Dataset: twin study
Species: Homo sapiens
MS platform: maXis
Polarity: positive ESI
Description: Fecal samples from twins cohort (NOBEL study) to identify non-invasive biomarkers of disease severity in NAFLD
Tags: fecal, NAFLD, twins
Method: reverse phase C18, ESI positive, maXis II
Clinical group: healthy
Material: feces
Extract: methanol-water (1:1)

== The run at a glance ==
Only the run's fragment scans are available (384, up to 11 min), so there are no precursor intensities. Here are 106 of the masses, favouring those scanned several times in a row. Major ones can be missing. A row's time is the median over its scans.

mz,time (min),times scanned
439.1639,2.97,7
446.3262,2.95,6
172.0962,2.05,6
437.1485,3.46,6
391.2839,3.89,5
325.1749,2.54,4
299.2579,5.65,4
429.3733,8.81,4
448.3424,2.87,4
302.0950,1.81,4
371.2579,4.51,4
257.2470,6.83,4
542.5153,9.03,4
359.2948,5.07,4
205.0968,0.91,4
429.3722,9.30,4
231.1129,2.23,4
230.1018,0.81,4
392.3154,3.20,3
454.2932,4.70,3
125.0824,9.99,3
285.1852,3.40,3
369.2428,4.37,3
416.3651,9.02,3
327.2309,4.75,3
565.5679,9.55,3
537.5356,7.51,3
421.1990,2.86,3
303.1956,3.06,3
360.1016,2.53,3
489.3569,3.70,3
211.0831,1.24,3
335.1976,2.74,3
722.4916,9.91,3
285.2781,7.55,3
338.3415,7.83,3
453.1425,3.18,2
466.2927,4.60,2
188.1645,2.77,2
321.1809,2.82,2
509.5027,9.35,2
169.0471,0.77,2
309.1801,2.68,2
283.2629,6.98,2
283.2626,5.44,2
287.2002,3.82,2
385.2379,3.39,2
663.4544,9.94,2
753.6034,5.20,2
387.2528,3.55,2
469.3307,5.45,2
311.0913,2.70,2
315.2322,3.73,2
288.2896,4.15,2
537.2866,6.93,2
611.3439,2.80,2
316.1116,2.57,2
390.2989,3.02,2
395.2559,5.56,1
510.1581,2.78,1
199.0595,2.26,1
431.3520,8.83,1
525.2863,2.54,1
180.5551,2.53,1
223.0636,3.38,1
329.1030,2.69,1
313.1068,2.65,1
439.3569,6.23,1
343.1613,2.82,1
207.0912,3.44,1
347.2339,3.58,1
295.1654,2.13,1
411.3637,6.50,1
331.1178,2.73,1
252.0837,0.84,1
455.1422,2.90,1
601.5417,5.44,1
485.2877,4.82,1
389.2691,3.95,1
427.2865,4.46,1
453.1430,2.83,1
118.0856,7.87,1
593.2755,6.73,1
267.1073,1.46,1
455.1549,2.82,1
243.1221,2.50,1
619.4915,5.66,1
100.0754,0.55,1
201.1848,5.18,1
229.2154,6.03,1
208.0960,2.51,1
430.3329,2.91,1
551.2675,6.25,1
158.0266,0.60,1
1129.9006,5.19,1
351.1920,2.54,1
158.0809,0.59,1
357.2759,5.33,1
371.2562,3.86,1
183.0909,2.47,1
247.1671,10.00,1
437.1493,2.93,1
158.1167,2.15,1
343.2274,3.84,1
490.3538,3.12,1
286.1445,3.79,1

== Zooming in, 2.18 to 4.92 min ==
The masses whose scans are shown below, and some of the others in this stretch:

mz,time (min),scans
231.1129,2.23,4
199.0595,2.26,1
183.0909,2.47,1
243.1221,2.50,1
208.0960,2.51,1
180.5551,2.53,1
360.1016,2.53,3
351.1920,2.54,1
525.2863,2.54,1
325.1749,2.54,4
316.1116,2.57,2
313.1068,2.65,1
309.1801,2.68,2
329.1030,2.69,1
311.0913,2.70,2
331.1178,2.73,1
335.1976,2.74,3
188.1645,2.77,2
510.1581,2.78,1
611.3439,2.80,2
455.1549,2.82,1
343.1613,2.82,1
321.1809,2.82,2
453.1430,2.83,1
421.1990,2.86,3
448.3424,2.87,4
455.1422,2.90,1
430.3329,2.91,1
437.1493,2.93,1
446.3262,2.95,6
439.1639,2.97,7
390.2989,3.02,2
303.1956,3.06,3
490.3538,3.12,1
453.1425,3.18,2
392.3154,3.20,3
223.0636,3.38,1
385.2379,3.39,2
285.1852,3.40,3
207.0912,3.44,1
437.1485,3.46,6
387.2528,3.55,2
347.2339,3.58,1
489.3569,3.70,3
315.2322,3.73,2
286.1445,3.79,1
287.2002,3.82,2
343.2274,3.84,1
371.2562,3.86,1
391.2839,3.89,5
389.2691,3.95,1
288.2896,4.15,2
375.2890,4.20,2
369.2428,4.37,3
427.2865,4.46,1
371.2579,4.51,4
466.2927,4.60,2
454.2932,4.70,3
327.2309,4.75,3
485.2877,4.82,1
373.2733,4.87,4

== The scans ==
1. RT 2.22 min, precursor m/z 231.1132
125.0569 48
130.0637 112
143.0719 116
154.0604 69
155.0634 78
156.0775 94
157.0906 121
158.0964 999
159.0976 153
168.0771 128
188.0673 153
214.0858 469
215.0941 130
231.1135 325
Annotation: Likely Tetrahydroharman-3-carboxylic acid, CC1NC(C(=O)O)Cc2c1[nH]c1ccccc21 (C13H14N2O2, [M+H]+). Class: Harmala alkaloids.
Ranked candidates for C13H14N2O2 [M+H]+: Tetrahydroharman-3-carboxylic acid, CC1NC(C(=O)O)Cc2c1[nH]c1ccccc21, p=0.81; none of these, p=0.19
Peak assignments: 130.0637 = C9H8N+ indolylmethyl (quinolinium); 143.0719 = C10H9N+•; 158.0964 = C11H12N+ (C2H3NO2 lost); 214.0858 = C13H12NO2+ (NH3 lost); 215.0941 = C13H13NO2+•; 231.1135 = C13H15N2O2+ (precursor)

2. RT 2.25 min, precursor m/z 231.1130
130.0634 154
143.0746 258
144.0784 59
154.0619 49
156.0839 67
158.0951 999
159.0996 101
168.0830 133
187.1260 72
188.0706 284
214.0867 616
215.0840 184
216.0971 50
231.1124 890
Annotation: Tentatively Tetrahydroharman-3-carboxylic acid, CC1NC(C(=O)O)Cc2c1[nH]c1ccccc21 (C13H14N2O2, [M+H]+). A better scan would help confirm this.
Ranked candidates for C13H14N2O2 [M+H]+: Tetrahydroharman-3-carboxylic acid, CC1NC(C(=O)O)Cc2c1[nH]c1ccccc21, p=0.70; none of these, p=0.30
Peak assignments: 158.0951 = C11H12N+ (C2H3NO2 lost); 188.0706 = C11H10NO2+ (C2H5N lost); 214.0867 = C13H12NO2+ (NH3 lost); 231.1124 = C13H15N2O2+ (precursor)

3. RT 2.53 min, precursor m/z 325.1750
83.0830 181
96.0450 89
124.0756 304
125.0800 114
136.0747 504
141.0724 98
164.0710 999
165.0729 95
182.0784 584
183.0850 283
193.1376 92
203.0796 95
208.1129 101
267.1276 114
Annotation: C16H25N2O5+; most likely C16H24N2O5 as [M+H]+. No structure assigned. A better scan would help confirm this.
Peak assignments: 96.0450 = C5H6NO+; 124.0756 = C7H10NO+; 136.0747 = C8H10NO+ (C8H15NO4 lost); 164.0710 = C9H10NO2+ (C7H15NO3 lost)

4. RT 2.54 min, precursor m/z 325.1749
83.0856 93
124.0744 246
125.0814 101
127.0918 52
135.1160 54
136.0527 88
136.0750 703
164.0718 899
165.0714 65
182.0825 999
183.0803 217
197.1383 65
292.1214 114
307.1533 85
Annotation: Ion formula probably C16H25N2O5+. A better scan would help confirm this.

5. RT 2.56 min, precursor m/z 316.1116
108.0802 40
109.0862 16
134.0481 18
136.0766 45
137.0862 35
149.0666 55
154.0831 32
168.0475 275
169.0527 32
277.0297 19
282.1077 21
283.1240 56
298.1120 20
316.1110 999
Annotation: [M+H]+ of C16H17N3O2S; probably Omeprazole 4-desmethylthioether, COc1ccc2nc(SCc3[nH]cc(C)c(=O)c3C)[nH]c2c1 or a near isomer. Class: Benzimidazoles.
Ranked candidates for C16H17N3O2S [M+H]+: Omeprazole 4-desmethylthioether, COc1ccc2nc(SCc3[nH]cc(C)c(=O)c3C)[nH]c2c1, p=0.43; COc1ccc2nc(SCc3ncc(CO)cc3C)[nH]c2c1 (in silico), p=0.05; none of these, p=0.52
Peak assignments: 108.0802 = C7H10N+; 168.0475 = C8H10NOS+ (C8H8N2O lost); 316.1110 = C16H18N3O2S+ (precursor)

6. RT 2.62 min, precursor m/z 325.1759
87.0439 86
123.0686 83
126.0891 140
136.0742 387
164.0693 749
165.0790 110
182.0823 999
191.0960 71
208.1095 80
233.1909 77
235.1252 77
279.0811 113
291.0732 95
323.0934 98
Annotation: Ion formula probably C16H25N2O5+. A better scan would help confirm this.

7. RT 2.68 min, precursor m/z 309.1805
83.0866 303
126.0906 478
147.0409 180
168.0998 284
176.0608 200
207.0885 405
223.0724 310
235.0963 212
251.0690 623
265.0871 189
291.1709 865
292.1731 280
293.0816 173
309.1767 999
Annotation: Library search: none. No formula scored well.

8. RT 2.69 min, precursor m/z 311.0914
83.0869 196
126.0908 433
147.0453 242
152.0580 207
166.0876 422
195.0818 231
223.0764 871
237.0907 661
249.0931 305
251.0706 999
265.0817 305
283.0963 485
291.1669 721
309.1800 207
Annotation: Composition C18H15O5+; not identified further. A better scan would help confirm this.

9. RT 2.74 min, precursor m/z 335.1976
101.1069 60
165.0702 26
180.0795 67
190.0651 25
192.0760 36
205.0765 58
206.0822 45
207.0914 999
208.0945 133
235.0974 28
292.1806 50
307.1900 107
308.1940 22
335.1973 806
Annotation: Likely CN1CCN(Cc2ccc(-c3ccccc3-c3nn[nH]n3)cc2)CC1 (C19H22N6, [M+H]+).
Ranked candidates for C19H22N6 [M+H]+: CN1CCN(Cc2ccc(-c3ccccc3-c3nn[nH]n3)cc2)CC1, p=0.74; CCCCC(N)=NCc1ccc(-c2ccccc2-c2nn[nH]n2)cc1, p=0.03; none of these, p=0.23
Peak assignments: 101.1069 = C5H13N2+ (*N1CCN(C)CC1); 180.0795 = C13H10N+ (C6H13N5 lost); 205.0765 = C14H9N2+ (C5H14N4 lost); 207.0914 = C14H11N2+ (C5H12N4 lost); 335.1973 = C19H23N6+ (precursor)

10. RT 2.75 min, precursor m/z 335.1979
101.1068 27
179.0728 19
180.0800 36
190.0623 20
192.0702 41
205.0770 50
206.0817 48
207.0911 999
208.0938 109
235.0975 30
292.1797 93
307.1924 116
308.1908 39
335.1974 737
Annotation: Likely CN1CCN(Cc2ccc(-c3ccccc3-c3nn[nH]n3)cc2)CC1 (C19H22N6, [M+H]+). Class: Benzene and substituted derivatives.
Ranked candidates for C19H22N6 [M+H]+: CN1CCN(Cc2ccc(-c3ccccc3-c3nn[nH]n3)cc2)CC1, p=0.73; CCCCC(N)=NCc1ccc(-c2ccccc2-c2nn[nH]n2)cc1, p=0.03; none of these, p=0.24
Peak assignments: 207.0911 = C14H11N2+ (C5H12N4 lost); 335.1974 = C19H23N6+ (precursor)

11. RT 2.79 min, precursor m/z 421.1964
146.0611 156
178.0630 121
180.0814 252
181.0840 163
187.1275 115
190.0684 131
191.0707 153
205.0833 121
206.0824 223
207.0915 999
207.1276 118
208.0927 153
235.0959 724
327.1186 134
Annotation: Ion formula probably C22H25N6O3+. A better scan would help confirm this.
Peak assignments: 178.0630 = C10H10O3+•; 181.0840 = C8H11N3O2+•; 191.0707 = C11H11O3+; 205.0833 = C8H9N6O+; 206.0824 = C14H10N2+•; 207.0915 = C14H11N2+; 235.0959 = C14H11N4+ (C8H14N2O3 lost); 327.1186 = C15H15N6O3+ (C7H10 lost)

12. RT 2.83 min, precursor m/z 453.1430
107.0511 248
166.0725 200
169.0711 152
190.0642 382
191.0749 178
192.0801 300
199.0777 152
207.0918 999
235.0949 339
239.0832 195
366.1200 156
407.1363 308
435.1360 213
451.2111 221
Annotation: Ion formula probably C22H22ClN6O3+.
Peak assignments: 169.0711 = C6H9N4O2+; 190.0642 = C14H8N+; 192.0801 = C14H10N+; 407.1363 = C21H20ClN6O+ (CH2O2 lost)

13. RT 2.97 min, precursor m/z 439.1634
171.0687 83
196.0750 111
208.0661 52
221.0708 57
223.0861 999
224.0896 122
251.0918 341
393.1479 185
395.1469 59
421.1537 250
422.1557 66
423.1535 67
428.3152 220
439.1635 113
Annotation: C22H24ClN6O2+; most likely C22H23ClN6O2 as [M+H]+. No structure assigned.
Peak assignments: 171.0687 = C8H12ClN2+; 196.0750 = C13H10NO+; 223.0861 = C14H11N2O+; 251.0918 = C14H11N4O+ (C8H13ClN2O lost); 421.1537 = C22H22ClN6O+ (H2O lost); 439.1635 = C22H24ClN6O2+ (precursor)

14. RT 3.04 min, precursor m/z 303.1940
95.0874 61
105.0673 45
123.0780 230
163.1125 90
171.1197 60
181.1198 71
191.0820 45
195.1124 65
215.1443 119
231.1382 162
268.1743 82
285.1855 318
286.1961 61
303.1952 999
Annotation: Composition C19H27O3+; not identified further.

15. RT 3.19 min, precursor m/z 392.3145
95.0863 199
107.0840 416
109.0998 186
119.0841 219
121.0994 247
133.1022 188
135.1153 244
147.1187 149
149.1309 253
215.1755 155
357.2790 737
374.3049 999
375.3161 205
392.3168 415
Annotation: Composition C24H42NO3+; not identified further.
Ranked candidates for C24H41NO3 [M+H]+: CC(CCC(=O)O)C1CCC2C3C(O)CC4CC(N)CCC4(C)C3CCC12C, p=0.07; CC(CCC(=O)O)C1CCC2C3CCC4CC(N)CCC4(C)C3CC(O)C12C, p=0.06; CC(CCC(=O)O)C1CCC2C3C(O)CC4(N)CCCCC4(C)C3CCC12C, p=0.04; CC(CCC(=O)O)C1C(N)CC2C3CCC4CCCCC4(C)C3CC(O)C21C, p=0.04; none of these, p=0.79
Peak assignments: 109.0998 = C8H13+; 119.0841 = C9H11+; 135.1153 = C10H15+; 357.2790 = C24H37O2+ (H2O + NH3 lost); 374.3049 = C24H40NO2+ (H2O lost); 392.3168 = C24H42NO3+ (precursor)

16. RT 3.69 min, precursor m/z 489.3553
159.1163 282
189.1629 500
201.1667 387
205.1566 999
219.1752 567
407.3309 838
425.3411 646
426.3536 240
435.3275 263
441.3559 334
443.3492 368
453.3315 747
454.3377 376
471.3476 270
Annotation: C30H49O5+; most likely C30H48O5 as [M+H]+. No structure assigned.

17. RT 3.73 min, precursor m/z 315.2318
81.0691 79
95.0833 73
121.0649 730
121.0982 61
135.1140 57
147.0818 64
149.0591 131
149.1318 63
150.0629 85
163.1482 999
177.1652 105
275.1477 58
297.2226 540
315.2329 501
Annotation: Composition C21H31O2+; not identified further. A better scan would help confirm this.
Ranked candidates for C21H30O2 [M+H]+: CCC1(O)CCC2C3CCC4=CC(=O)C=CC4(C)C3CCC21C, p=0.22; 17beta-Hydroxy-7alpha,17-dimethylandrosta-1,4-dien-3-one, CC1CC2=CC(=O)C=CC2(C)C2CCC3(C)C(CCC3(C)O)C12, p=0.17; COc1ccc2c(c1)CCC1C2CCC2(C)C(O)CC(C)(C)C12, p=0.09; 3-Methoxy-19-nor-17alpha-pregna-1,3,5(10)-trien-17beta-ol, CCC1(O)CCC2C3CCc4cc(OC)ccc4C3CCC21C, p=0.08; none of these, p=0.44
Peak assignments: 81.0691 = C6H9+; 121.0649 = C8H9O+ (C13H22O lost); 149.0591 = C9H9O2+ (C12H22 lost); 149.1318 = C11H17+ (C10H14O2 lost); 163.1482 = C12H19+ (C9H12O2 lost); 315.2329 = C21H31O2+ (precursor)

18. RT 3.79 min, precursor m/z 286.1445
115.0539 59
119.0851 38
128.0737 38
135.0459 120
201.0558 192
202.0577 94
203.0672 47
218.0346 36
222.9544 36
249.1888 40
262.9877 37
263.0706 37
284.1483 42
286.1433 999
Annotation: Composition C17H20NO3+; not identified further.

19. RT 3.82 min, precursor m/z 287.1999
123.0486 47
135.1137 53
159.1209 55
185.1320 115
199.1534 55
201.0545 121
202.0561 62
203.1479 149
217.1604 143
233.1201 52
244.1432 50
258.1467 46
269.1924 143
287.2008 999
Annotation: Ion formula probably C19H27O2+.

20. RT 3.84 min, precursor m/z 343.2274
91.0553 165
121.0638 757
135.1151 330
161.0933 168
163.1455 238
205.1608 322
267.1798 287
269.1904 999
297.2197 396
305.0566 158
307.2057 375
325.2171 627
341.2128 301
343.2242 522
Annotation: C22H31O3+; most likely C22H30O3 as [M+H]+. No structure assigned. Class: Steroids and steroid derivatives.
Ranked candidates: Trimegestone, CC(O)C(=O)C1(C)CCC2C3CCC4=CC(=O)CCC4=C3CCC21C as [M+H]+, p=0.47; 9alpha-hydroxy-3-oxo-23,24-bisnorchol-4-en-22-oate, CC(C(=O)O)C1CCC2C3CCC4=CC(=O)CCC4(C)C3(O)CCC12C as [M+H-H2O]+, p=0.06; none of these, p=0.47
Peak assignments: 121.0638 = C8H9O+; 269.1904 = C19H25O+ (C3H6O2 lost); 297.2197 = C21H29O+ (CH2O2 lost); 307.2057 = C22H27O+ (2 H2O lost); 325.2171 = C22H29O2+ (H2O lost); 343.2242 = C22H31O3+ (precursor)

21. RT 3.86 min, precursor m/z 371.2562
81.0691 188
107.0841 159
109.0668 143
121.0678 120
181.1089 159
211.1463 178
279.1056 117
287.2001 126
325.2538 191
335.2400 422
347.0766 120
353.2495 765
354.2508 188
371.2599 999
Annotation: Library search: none. No formula scored well. By mass alone: 81.0691 C6H9+.

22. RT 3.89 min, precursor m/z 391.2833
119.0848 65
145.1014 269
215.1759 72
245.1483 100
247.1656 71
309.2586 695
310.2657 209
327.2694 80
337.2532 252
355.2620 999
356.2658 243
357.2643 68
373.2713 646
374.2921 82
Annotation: Composition C24H39O4+; not identified further. A better scan would help confirm this.
Peak assignments: 119.0848 = C9H11+; 145.1014 = C11H13+; 310.2657 = C23H34+•; 337.2532 = C24H33O+ (3 H2O lost); 355.2620 = C24H35O2+ (2 H2O lost); 373.2713 = C24H37O3+ (H2O lost)

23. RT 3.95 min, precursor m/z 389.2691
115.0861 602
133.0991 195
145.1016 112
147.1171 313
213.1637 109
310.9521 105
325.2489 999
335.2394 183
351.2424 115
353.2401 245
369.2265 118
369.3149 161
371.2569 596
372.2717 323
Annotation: Composition C24H37O4+; not identified further. Much of the strong signal is not assigned to this ion.

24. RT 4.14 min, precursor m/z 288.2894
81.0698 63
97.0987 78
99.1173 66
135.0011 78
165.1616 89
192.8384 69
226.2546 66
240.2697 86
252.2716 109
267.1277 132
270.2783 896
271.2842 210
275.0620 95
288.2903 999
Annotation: C17H38NO2+; most likely C17H37NO2 as [M+H]+. No structure assigned.
Peak assignments: 81.0698 = C6H9+; 99.1173 = C7H15+ (C10H23NO2 lost); 270.2783 = C17H36NO+ (H2O lost); 288.2903 = C17H38NO2+ (precursor)

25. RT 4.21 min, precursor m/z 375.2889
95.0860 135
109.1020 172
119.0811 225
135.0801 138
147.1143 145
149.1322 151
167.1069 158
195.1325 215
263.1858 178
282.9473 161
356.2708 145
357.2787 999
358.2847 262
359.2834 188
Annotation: Composition C24H39O3+; not identified further.

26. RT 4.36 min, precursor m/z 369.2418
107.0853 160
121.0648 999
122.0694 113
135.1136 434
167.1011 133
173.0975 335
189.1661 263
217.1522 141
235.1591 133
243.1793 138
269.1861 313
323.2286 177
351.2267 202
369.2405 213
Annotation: Ion formula probably C24H33O3+. Much of the strong signal is not assigned to this ion.

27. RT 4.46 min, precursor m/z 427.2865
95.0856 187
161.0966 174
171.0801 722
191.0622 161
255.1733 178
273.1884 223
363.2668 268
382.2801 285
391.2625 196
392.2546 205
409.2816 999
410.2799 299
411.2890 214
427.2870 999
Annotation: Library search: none. No formula scored well. By mass alone: 95.0856 C7H11+.

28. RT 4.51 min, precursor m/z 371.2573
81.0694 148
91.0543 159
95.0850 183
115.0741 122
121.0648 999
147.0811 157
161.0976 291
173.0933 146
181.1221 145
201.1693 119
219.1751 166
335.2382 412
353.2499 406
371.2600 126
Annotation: Ion formula probably C24H35O3+. A better scan would help confirm this.

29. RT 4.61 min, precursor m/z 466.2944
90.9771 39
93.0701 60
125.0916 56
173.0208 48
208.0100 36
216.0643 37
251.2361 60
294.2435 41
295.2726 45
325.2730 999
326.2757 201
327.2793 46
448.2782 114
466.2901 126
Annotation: LPE 17:1, C22H44NO7P, [M+H]+; lysophosphatidylethanolamine by its class-specific fragments.
Peak assignments: 93.0701 = C7H9+; 173.0208 = C3H10O6P+; 251.2361 = C17H31O+; 294.2435 = C18H32NO2+; 325.2730 = C20H37O3+ (C2H8NO4P lost); 448.2782 = C22H43NO6P+ (H2O lost); 466.2901 = C22H45NO7P+ (precursor)

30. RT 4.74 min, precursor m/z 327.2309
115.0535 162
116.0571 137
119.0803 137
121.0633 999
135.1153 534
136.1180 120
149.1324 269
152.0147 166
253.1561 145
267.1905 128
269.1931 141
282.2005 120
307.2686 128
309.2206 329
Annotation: C22H31O2+; most likely C22H30O2 as [M+H]+. No structure assigned.
Ranked candidates for C22H30O2 [M+H]+: CCC(=O)C1CCC2C3CCC4=CC(=O)C=CC4(C)C3CCC12C, p=0.18; C=CCC1CC2=CC(=O)C=CC2(C)C2CCC3(C)C(O)CCC3C12, p=0.11; CC(C=O)C1CCC2C3CCC4=CC(=O)C=CC4(C)C3CCC12C, p=0.11; C=C(CO)C1CCC2C3CCC4=CC(=O)C=CC4(C)C3CCC12C, p=0.04; none of these, p=0.56
Peak assignments: 115.0535 = C9H7+; 121.0633 = C8H9O+; 135.1153 = C10H15+ (C12H16O2 lost); 149.1324 = C11H17+ (C11H14O2 lost); 309.2206 = C22H29O+ (H2O lost)

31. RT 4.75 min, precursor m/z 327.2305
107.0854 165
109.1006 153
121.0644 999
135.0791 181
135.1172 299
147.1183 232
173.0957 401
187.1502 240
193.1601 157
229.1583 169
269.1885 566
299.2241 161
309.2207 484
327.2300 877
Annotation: C22H31O2+; most likely C22H30O2 as [M+H]+. No structure assigned. Class: Steroids and steroid derivatives.
Ranked candidates for C22H30O2 [M+H]+: CC(C=O)C1CCC2C3CCC4=CC(=O)C=CC4(C)C3CCC12C, p=0.31; C=CCC1CC2=CC(=O)C=CC2(C)C2CCC3(C)C(O)CCC3C12, p=0.09; C=C(C)C1(O)CCC2C3CCC4=CC(=O)C=CC4(C)C3CCC21C, p=0.07; none of these, p=0.53
Peak assignments: 107.0854 = C8H11+; 109.1006 = C8H13+; 121.0644 = C8H9O+; 135.0791 = C9H11O+ (C13H20O lost); 135.1172 = C10H15+ (C12H16O2 lost); 173.0957 = C12H13O+ (C10H18O lost); 229.1583 = C16H21O+ (C6H10O lost); 269.1885 = C19H25O+ (C3H6O lost); 309.2207 = C22H29O+ (H2O lost); 327.2300 = C22H31O2+ (precursor)

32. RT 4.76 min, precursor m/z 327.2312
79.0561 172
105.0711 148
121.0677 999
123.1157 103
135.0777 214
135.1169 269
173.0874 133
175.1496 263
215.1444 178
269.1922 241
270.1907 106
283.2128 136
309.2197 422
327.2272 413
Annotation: C22H31O2+; most likely C22H30O2 as [M+H]+. No structure assigned.

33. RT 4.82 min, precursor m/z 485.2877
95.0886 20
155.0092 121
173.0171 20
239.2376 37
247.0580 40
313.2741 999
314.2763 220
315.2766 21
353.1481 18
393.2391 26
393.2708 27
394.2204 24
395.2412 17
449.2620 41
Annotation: Level 3: C22H45O9P | [M+H]+ | LPG 16:0 or isomer. Class: lysophosphatidylglycerol.
Peak assignments: 155.0092 = C3H8O5P+; 239.2376 = C16H31O+; 313.2741 = C19H37O3+ (C3H9O6P lost); 449.2620 = C22H42O7P+ (2 H2O lost)

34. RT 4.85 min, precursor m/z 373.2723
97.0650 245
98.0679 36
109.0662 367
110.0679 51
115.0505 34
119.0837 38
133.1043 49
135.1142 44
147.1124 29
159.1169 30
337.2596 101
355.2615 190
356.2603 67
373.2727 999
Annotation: C24H37O3+; most likely C24H36O3 as [M+H]+. No structure assigned.

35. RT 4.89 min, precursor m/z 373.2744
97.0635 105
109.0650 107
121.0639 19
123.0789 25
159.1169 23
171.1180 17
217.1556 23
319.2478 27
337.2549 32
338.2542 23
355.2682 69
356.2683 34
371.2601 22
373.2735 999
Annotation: Ion formula probably C24H37O3+. Class: Steroids and steroid derivatives.
Peak assignments: 97.0635 = C6H9O+; 109.0650 = C7H9O+; 121.0639 = C8H9O+; 159.1169 = C12H15+; 356.2683 = C24H36O2+•; 373.2735 = C24H37O3+ (precursor)

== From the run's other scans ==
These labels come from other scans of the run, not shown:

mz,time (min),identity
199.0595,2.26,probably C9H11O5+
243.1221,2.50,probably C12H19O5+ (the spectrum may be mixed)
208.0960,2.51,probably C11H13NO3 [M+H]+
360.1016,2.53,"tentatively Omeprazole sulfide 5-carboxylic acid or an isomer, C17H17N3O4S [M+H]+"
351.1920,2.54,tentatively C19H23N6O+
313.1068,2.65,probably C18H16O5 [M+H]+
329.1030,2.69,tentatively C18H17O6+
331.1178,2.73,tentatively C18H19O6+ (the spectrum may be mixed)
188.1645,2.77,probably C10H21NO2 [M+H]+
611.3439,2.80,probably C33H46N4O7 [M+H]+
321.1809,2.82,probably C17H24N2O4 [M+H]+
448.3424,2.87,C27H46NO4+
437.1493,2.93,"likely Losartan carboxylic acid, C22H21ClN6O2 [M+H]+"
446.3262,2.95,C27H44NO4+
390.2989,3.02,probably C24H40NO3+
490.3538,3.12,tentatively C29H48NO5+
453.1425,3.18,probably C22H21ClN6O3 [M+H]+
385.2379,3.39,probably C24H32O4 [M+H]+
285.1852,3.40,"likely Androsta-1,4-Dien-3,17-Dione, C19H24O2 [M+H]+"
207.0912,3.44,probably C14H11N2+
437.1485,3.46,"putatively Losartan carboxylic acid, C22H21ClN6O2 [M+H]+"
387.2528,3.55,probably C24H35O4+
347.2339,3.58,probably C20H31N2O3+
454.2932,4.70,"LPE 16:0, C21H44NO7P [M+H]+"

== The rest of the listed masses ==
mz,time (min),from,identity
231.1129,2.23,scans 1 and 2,"likely Tetrahydroharman-3-carboxylic acid, C13H14N2O2 [M+H]+"
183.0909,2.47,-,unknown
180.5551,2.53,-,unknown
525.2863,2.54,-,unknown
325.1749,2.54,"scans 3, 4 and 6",probably C16H24N2O5 [M+H]+
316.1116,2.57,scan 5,"likely Omeprazole 4-desmethylthioether or an isomer, C16H17N3O2S [M+H]+"
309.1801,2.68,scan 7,unknown
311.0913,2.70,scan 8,probably C18H15O5+
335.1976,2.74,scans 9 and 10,"likely CN1CCN(Cc2ccc(-c3ccccc3-c3nn[nH]n3)cc2)CC1, C19H22N6 [M+H]+"
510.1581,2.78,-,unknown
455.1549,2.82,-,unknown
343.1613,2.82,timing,probably [M+Na]+ of the molecule that gives 321.1809 (C17H24N2O4)
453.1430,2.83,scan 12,tentatively C22H22ClN6O3+
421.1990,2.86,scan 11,tentatively C22H25N6O3+
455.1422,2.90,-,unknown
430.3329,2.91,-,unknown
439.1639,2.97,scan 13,probably C22H23ClN6O2 [M+H]+
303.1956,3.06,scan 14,probably C19H27O3+
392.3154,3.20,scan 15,C24H42NO3+
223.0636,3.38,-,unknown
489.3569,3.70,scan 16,probably C30H48O5 [M+H]+
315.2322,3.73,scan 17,probably C21H31O2+
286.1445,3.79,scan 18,probably C17H20NO3+
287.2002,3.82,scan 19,tentatively C19H27O2+
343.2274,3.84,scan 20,probably C22H30O3 [M+H]+
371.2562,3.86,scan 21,unknown
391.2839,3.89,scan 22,probably C24H39O4+
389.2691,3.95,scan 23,probably C24H37O4+ (the spectrum may be mixed)
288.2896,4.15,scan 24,probably C17H37NO2 [M+H]+
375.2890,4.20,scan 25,probably C24H39O3+
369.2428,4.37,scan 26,tentatively C24H33O3+ (the spectrum may be mixed)
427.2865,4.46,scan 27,unknown
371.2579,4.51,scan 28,tentatively C24H35O3+
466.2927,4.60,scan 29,"LPE 17:1, C22H44NO7P [M+H]+"
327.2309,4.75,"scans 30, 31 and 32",probably C22H30O2 [M+H]+
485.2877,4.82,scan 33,"tentatively LPG 16:0 or an isomer, C22H45O9P [M+H]+"
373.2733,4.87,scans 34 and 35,probably C24H36O3 [M+H]+

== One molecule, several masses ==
- At 2.82 min, 2 masses probably come from one molecule, C17H24N2O4: 321.1809 [M+H]+ and 343.1613 [M+Na]+.